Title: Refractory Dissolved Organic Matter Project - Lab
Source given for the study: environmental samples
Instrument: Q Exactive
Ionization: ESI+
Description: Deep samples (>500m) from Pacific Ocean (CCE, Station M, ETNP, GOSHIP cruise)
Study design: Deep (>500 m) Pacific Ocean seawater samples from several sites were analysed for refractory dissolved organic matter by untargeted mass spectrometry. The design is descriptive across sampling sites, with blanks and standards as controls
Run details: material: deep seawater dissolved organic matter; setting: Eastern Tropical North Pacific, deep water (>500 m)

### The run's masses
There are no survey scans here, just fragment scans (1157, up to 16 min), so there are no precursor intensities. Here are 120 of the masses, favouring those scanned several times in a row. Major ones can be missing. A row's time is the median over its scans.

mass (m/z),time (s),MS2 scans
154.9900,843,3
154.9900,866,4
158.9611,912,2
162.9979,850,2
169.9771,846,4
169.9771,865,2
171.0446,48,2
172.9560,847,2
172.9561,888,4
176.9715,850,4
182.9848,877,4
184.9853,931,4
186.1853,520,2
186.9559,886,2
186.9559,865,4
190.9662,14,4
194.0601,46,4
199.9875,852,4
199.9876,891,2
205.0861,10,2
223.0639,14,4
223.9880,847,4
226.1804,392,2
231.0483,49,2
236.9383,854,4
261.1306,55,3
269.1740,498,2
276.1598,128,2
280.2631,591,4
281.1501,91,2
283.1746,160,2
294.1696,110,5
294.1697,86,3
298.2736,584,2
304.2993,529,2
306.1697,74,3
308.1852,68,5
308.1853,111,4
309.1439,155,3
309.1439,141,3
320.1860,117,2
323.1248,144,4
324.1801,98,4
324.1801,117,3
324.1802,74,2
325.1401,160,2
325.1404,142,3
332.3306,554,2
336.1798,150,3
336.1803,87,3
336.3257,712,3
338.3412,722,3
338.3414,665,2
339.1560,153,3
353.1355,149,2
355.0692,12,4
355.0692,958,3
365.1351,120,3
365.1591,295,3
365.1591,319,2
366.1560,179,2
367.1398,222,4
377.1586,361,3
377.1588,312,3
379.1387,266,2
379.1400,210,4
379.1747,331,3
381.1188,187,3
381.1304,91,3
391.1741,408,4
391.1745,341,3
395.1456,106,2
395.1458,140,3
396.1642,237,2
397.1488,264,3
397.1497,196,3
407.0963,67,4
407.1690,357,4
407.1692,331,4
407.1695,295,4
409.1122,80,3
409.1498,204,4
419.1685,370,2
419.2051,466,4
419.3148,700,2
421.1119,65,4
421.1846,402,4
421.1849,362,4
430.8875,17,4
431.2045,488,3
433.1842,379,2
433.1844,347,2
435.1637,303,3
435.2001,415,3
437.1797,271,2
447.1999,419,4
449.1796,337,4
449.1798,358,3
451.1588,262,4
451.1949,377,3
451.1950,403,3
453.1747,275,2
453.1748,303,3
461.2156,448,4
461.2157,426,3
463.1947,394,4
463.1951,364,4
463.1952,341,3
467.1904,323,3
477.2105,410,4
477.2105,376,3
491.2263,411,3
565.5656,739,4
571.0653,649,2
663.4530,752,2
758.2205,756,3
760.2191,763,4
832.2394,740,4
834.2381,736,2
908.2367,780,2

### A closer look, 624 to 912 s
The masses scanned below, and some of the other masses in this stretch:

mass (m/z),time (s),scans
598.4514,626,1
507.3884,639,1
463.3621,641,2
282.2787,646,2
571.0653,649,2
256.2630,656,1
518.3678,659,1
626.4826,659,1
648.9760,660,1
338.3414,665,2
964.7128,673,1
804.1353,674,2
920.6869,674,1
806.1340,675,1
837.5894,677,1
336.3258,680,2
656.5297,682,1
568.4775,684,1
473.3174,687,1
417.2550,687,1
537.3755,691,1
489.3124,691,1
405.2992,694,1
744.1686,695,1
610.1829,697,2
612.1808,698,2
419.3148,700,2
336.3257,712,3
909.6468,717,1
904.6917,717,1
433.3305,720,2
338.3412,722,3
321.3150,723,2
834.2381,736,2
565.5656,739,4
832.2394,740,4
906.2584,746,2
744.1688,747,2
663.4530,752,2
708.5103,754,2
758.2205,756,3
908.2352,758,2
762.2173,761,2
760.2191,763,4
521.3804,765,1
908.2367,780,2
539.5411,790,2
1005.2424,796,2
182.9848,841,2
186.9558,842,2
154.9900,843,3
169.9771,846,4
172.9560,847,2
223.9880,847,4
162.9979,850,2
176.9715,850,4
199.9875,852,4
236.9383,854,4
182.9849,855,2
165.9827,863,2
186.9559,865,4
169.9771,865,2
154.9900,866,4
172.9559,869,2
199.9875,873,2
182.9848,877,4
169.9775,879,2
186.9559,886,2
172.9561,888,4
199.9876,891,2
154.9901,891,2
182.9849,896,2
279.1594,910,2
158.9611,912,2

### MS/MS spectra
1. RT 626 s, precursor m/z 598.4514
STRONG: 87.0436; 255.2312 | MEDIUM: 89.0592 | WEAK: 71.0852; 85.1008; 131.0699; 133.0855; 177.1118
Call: Ion C30H64NO10+, likely [M+NH4]+ of C30H60O10; structure open. A better scan would help confirm this.
Chance of each structure for C30H60O10 [M+NH4]+:
  CCCCCCCCCCCCOCCOCCOCCOCCOCCOCCOCCOCCOC(C)=O: 0.47
  something else: 0.53
Peak assignments:
  255.2312 = C16H31O2+
  133.0855 = C6H13O3+
  89.0592 = C4H9O2+
  87.0436 = C4H7O2+
  85.1008 = C6H13+
  71.0852 = C5H11+

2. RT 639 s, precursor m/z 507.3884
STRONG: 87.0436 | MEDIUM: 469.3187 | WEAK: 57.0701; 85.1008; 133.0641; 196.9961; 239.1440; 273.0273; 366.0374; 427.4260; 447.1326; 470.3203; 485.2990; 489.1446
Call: Best ion formula, uncertain: C27H55O8+.
Chance of each structure for C27H54O8 [M+H]+:
  CCCCCCCCCCCCCOCCOCCOCCOCCOCCOCCOC(C)=O: 0.29
  CCCCCCCCCCCCCOCCOCCOCCOCCOCCOCCC(=O)OC: 0.10
  CCCCCCCCCCCCCCCCOCC(COC1OC(CO)C(O)C(O)C1OC)OC: 0.04
  something else: 0.57
Peak assignments:
  133.0641 = C9H9O+
  87.0436 = C4H7O2+
  85.1008 = C6H13+
  57.0701 = C4H9+

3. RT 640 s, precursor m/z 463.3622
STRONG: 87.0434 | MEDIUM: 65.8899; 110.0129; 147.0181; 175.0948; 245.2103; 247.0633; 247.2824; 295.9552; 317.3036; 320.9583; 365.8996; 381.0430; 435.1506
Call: Best ion formula, uncertain: C25H51O7+.

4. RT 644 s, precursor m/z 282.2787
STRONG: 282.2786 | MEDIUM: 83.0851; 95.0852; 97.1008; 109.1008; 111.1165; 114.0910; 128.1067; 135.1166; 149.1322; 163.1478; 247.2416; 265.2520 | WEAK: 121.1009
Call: Tentatively the lipid FA 18:1 amide (C18H35NO, [M+H]+).
Peak assignments:
  282.2786 = C18H36NO+ (precursor)
  265.2520 = C18H33O+ loss of NH3
  247.2416 = C18H31+ loss of H2O + NH3
  149.1322 = C11H17+
  135.1166 = C10H15+
  128.1067 = C7H14NO+ loss of C11H22
  121.1009 = C9H13+
  114.0910 = C6H12NO+ loss of C12H24
  111.1165 = C8H15+ loss of C10H21NO
  109.1008 = C8H13+ loss of C10H23NO
  97.1008 = C7H13+ loss of C11H23NO
  95.0852 = C7H11+ loss of C11H25NO
  83.0851 = C6H11+ loss of C12H25NO

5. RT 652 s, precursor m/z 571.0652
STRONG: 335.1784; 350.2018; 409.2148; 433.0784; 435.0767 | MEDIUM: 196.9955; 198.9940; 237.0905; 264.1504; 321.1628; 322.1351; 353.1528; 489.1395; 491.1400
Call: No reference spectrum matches. No confident formula.

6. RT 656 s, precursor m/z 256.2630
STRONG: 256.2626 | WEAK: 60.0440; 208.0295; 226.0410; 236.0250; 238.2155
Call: Best ion formula, uncertain: C16H34NO+.

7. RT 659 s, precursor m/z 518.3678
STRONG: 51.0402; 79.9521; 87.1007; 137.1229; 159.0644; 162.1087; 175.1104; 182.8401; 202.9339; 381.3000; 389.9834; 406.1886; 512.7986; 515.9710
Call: Composition C27H52NO8+; not identified further. A better scan would help confirm this.

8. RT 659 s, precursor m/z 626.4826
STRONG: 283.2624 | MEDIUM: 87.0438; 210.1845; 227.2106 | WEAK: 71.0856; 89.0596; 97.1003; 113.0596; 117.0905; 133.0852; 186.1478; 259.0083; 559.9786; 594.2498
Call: Composition C32H68NO10+; not identified further. Class: Fatty Acyls. A better scan would help confirm this.
Peak assignments:
  283.2624 = C18H35O2+
  210.1845 = C13H24NO+
  186.1478 = C10H20NO2+
  133.0852 = C6H13O3+
  117.0905 = C6H13O2+
  113.0596 = C6H9O2+
  89.0596 = C4H9O2+
  87.0438 = C4H7O2+
  71.0856 = C5H11+

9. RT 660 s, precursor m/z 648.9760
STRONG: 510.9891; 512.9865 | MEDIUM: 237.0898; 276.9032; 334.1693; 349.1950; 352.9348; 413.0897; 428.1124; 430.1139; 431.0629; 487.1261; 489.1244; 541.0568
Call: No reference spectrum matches. No confident formula.

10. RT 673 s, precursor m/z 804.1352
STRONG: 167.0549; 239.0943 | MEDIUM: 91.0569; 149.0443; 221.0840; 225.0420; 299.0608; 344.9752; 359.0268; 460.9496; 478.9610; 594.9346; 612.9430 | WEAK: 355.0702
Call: Reads as siloxane background ion.

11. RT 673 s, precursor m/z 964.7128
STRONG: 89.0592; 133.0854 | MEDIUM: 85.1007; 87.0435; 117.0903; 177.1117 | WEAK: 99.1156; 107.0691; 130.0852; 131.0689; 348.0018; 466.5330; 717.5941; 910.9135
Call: [M+NH4]+ of C48H98O17; a weak lead is CCCCCCCCCCCCCCCCOCCOCCOCCOCCOCCOCCOCCOCCOCCOCCOCCOCCOCCOCCOCCOCCO or something close to it. Class: Organooxygen compounds.
Peak assignments:
  466.5330 = C32H68N+
  177.1117 = C8H17O4+
  133.0854 = C6H13O3+
  117.0903 = C6H13O2+
  107.0691 = C4H11O3+
  89.0592 = C4H9O2+
  87.0435 = C4H7O2+
  85.1007 = C6H13+

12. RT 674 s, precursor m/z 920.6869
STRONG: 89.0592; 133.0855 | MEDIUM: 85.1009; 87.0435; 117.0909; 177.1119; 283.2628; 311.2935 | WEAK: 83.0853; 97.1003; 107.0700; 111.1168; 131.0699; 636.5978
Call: [M+NH4]+ of C46H94O16; a weak lead is CCCCCCCCCCCCCCCCOCCOCCOCCOCCOCCOCCOCCOCCOCCOCCOCCOCCOCCOCCOCCO or something close to it. Class: Organooxygen compounds.
Chance of each structure for C46H94O16 [M+NH4]+:
  CCCCCCCCCCCCCCCCOCCOCCOCCOCCOCCOCCOCCOCCOCCOCCOCCOCCOCCOCCOCCO: 0.37
  something else: 0.63
Peak assignments:
  311.2935 = C20H39O2+
  283.2628 = C18H35O2+
  177.1119 = C8H17O4+
  133.0855 = C6H13O3+
  131.0699 = C6H11O3+
  117.0909 = C6H13O2+
  107.0700 = C4H11O3+
  97.1003 = C7H13+
  89.0592 = C4H9O2+
  87.0435 = C4H7O2+
  85.1009 = C6H13+
  83.0853 = C6H11+

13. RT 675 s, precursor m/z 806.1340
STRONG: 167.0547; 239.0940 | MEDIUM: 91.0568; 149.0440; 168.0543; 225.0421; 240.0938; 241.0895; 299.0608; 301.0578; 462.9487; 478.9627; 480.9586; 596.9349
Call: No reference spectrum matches. No confident formula. By mass alone: 168.0543 C10H6N3+, 149.0440 C5H9O5+.

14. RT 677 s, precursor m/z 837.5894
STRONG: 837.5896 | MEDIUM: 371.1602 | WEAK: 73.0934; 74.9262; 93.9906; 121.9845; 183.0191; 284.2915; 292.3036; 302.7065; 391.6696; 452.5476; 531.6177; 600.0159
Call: Composition C42H86NaO14+; not identified further. Another ion of the same compound would help confirm this.

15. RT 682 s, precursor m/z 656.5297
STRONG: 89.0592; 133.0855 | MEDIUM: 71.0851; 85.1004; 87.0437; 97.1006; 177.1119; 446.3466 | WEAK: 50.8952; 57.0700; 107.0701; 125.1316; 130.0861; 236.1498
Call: [M+NH4]+ of C34H70O10; a weak lead is CCCCCCCCCCCCCCCCOCCOCCOCCOCCOCCOCCOCCOCCOCCO or something close to it. Class: Organooxygen compounds.
Peak assignments:
  125.1316 = C9H17+
  107.0701 = C4H11O3+
  97.1006 = C7H13+
  87.0437 = C4H7O2+
  85.1004 = C6H13+
  71.0851 = C5H11+
  57.0700 = C4H9+

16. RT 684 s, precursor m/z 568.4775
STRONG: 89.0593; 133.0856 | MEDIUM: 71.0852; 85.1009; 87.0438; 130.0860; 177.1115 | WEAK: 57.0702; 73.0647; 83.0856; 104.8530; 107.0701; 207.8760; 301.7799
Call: [M+NH4]+ of C30H62O8; a weak lead is CCCCCCCCCCCCCCCCOCCOCCOCCOCCOCCOCCOCCO or something close to it. Class: Organooxygen compounds.
Peak assignments:
  107.0701 = C4H11O3+
  87.0438 = C4H7O2+
  85.1009 = C6H13+
  83.0856 = C6H11+
  73.0647 = C4H9O+
  71.0852 = C5H11+
  57.0702 = C4H9+

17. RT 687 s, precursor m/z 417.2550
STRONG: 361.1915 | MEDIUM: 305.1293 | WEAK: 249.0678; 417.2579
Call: Ion C25H38O3P+, likely [M+H]+ of C25H37O3P; structure open. Class: Benzene and substituted derivatives.
Chance of each structure for C25H37O3P [M+H]+:
  CC(C)(C)c1ccc(OP(C)(=O)Oc2ccc(C(C)(C)C)cc2C(C)(C)C)cc1 (in silico): 0.08
  Cc1ccc(OP(O)Oc2ccc(C(C)(C)C)cc2C(C)(C)C)c(C(C)(C)C)c1: 0.05
  Cc1cc(C(C)(C)C)ccc1OP(O)Oc1ccc(C(C)(C)C)cc1C(C)(C)C: 0.04
  something else: 0.83
Peak assignments:
  417.2579 = C25H38O3P+ (precursor)
  361.1915 = C21H30O3P+ loss of C4H8
  305.1293 = C17H22O3P+ loss of C8H16

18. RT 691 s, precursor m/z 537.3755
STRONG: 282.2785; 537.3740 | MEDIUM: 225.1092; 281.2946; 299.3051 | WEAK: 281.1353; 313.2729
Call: Best ion formula, uncertain: C29H54NaO7+.

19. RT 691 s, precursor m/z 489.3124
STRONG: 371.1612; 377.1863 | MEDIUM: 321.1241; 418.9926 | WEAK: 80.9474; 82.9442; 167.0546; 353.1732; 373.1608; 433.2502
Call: Composition C29H46O4P+; not identified further. A better scan would help confirm this.

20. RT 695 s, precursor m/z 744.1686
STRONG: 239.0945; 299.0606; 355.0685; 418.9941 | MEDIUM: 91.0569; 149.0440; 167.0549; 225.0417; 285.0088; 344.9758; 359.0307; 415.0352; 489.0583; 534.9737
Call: Reads as siloxane background ion.

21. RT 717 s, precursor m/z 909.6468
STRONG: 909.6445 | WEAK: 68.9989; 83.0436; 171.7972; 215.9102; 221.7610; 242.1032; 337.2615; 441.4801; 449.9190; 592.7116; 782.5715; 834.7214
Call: Best ion formula, uncertain: C46H94NaO15+. Another ion of the same compound would help confirm this.

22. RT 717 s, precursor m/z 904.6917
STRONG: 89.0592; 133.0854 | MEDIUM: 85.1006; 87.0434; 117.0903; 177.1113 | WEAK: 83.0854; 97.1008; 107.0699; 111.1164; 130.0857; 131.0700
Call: Ion C46H98NO15+, likely [M+NH4]+ of C46H94O15; structure open. Class: Organooxygen compounds.
Chance of each structure for C46H94O15 [M+NH4]+:
  CCCCCCCCCCCCCCCCCCOCCOCCOCCOCCOCCOCCOCCOCCOCCOCCOCCOCCOCCOCCO: 0.48
  something else: 0.52
Peak assignments:
  177.1113 = C8H17O4+
  133.0854 = C6H13O3+
  131.0700 = C6H11O3+
  117.0903 = C6H13O2+
  111.1164 = C8H15+
  107.0699 = C4H11O3+
  97.1008 = C7H13+
  89.0592 = C4H9O2+
  87.0434 = C4H7O2+
  85.1006 = C6H13+
  83.0854 = C6H11+

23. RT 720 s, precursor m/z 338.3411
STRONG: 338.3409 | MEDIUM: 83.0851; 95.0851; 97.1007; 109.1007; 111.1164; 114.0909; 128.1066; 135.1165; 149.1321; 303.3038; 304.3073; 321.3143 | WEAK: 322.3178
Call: Ion C22H44NO+, likely [M+H]+ of C22H43NO; structure open.
Peak assignments:
  338.3409 = C22H44NO+ (precursor)
  321.3143 = C22H41O+ loss of NH3
  303.3038 = C22H39+ loss of H2O + NH3
  149.1321 = C11H17+
  135.1165 = C10H15+
  128.1066 = C7H14NO+
  114.0909 = C6H12NO+
  111.1164 = C8H15+
  109.1007 = C8H13+
  97.1007 = C7H13+
  95.0851 = C7H11+
  83.0851 = C6H11+

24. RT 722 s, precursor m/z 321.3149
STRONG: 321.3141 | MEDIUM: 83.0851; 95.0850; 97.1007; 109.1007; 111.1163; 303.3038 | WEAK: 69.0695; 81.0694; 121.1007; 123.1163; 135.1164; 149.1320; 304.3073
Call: Appears at about the same time as scan 23, and together they fit one molecule, C22H43NO, as [M+H]+ there and [M+H-NH3]+ here. So this ion is probably C22H41O+.
Peak assignments:
  321.3141 = C22H41O+ (precursor)
  303.3038 = C22H39+ loss of H2O
  149.1320 = C11H17+ loss of C11H24O
  135.1164 = C10H15+ loss of C12H26O
  123.1163 = C9H15+ loss of C13H26O
  121.1007 = C9H13+
  111.1163 = C8H15+
  109.1007 = C8H13+
  97.1007 = C7H13+
  95.0850 = C7H11+
  83.0851 = C6H11+
  81.0694 = C6H9+
  69.0695 = C5H9+

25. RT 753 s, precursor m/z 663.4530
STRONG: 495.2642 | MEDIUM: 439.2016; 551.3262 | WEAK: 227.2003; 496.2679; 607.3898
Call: Putatively Tris(2,4-di-tert-butylphenyl)phosphate (C42H63O4P, [M+H]+): c1cc(OP(=O)(Oc2ccc(C(C)(C)C)cc2C(C)(C)C)Oc2ccc(C(C)(C)C)cc2C(C)(C)C)c(C(C)(C)C)cc1C(C)(C)C.
Peak assignments:
  607.3898 = C38H56O4P+ loss of C4H8
  551.3262 = C34H48O4P+ loss of C8H16
  495.2642 = C30H40O4P+ loss of C12H24
  439.2016 = C26H32O4P+

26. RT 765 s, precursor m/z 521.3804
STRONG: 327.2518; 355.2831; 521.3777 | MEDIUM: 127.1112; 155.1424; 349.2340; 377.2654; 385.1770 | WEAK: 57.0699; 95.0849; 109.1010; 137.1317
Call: Ion C29H54NaO6+, likely [M+Na]+ of C29H54O6; structure open.
Peak assignments:
  521.3777 = C29H54NaO6+ (precursor)
  377.2654 = C21H38NaO4+ loss of C8H16O2
  355.2831 = C21H39O4+ loss of C8H15NaO2
  349.2340 = C19H34NaO4+ loss of C10H20O2
  327.2518 = C19H35O4+ loss of C10H19NaO2
  155.1424 = C10H19O+
  127.1112 = C8H15O+
  109.1010 = C8H13+
  57.0699 = C4H9+

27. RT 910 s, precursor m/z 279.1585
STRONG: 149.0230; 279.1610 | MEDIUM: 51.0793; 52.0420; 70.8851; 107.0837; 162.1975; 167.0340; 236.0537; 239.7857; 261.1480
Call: Ion C16H23O4+, likely [M+H]+ of C16H22O4; structure open. Class: Benzene and substituted derivatives.
Peak assignments:
  279.1610 = C16H23O4+ (precursor)
  261.1480 = C16H21O3+ loss of H2O
  167.0340 = C8H7O4+ loss of C8H16
  149.0230 = C8H5O3+ loss of C8H18O

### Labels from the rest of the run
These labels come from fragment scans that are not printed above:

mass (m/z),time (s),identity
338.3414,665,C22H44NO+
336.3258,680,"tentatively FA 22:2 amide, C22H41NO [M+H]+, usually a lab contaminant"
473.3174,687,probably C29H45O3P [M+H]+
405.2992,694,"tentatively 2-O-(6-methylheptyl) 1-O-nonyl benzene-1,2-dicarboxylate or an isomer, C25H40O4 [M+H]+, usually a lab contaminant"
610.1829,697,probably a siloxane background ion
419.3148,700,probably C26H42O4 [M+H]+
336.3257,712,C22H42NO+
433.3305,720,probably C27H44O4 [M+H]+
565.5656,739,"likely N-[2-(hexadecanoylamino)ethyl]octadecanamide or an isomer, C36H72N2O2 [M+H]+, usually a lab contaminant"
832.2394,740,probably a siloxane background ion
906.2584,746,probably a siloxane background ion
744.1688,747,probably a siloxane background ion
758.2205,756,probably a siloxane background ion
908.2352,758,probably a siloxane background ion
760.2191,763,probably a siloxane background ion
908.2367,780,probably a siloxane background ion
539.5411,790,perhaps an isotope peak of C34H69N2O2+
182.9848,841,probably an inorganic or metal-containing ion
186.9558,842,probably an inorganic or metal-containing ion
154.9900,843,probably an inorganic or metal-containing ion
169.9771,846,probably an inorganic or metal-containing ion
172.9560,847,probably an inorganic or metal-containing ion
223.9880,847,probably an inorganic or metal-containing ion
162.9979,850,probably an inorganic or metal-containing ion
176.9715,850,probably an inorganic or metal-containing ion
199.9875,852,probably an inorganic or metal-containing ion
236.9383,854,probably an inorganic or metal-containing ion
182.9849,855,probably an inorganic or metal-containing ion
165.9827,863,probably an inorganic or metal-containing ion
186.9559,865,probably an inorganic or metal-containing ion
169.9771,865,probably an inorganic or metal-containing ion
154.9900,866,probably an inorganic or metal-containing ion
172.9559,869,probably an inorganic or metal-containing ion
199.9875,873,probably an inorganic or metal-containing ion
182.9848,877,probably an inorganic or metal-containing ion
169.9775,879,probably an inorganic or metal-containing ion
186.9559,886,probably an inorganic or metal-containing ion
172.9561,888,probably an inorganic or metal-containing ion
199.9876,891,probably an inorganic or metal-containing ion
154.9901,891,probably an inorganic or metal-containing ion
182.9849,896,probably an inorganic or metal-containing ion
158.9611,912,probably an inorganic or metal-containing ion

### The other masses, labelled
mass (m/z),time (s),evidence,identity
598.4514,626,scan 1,probably C30H60O10 [M+NH4]+
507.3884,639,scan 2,tentatively C27H55O8+
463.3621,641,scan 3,tentatively C25H51O7+
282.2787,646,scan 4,"tentatively FA 18:1 amide, C18H35NO [M+H]+, usually a lab contaminant"
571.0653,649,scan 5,not assigned
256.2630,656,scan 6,tentatively C16H34NO+
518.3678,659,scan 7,probably C27H52NO8+
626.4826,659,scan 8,probably C32H68NO10+
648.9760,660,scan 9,not assigned
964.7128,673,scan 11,"tentatively CCCCCCCCCCCCCCCCOCCOCCOCCOCCOCCOCCOCCOCCOCCOCCOCCOCCOCCOCCOCCOCCO or an isomer, C48H98O17 [M+NH4]+, usually a lab contaminant"
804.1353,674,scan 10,probably a siloxane background ion
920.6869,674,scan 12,"tentatively CCCCCCCCCCCCCCCCOCCOCCOCCOCCOCCOCCOCCOCCOCCOCCOCCOCCOCCOCCOCCO or an isomer, C46H94O16 [M+NH4]+, usually a lab contaminant"
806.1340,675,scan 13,not assigned
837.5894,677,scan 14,probably C42H86NaO14+
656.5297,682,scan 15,"tentatively CCCCCCCCCCCCCCCCOCCOCCOCCOCCOCCOCCOCCOCCOCCO or an isomer, C34H70O10 [M+NH4]+, usually a lab contaminant"
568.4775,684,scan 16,"tentatively CCCCCCCCCCCCCCCCOCCOCCOCCOCCOCCOCCOCCO or an isomer, C30H62O8 [M+NH4]+, usually a lab contaminant"
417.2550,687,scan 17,probably C25H37O3P [M+H]+
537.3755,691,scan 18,tentatively C29H54NaO7+
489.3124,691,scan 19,probably C29H46O4P+
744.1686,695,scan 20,probably a siloxane background ion
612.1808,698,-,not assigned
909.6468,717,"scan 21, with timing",probably [M+Na]+ of the molecule that gives 904.6917 (C46H94O15)
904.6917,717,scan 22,probably C46H94O15 [M+NH4]+
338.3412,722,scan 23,probably C22H43NO [M+H]+
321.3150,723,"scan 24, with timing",probably [M+H-NH3]+ of the molecule that gives 338.3412 (C22H43NO)
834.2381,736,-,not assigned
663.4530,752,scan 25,"putatively Tris(2,4-di-tert-butylphenyl)phosphate, C42H63O4P [M+H]+, usually a lab contaminant"
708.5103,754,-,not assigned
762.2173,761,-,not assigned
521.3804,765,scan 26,probably C29H54O6 [M+Na]+
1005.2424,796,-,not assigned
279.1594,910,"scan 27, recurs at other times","probably C16H22O4 [M+H]+ (perhaps background, or a peak's tail)"

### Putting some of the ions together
- At 717 s, 2 masses probably come from one molecule, C46H94O15: 904.6917 [M+NH4]+ and 909.6468 [M+Na]+.
- At 722 s, 2 masses probably come from one molecule, C22H43NO: 338.3412 [M+H]+ and 321.3150 [M+H-NH3]+.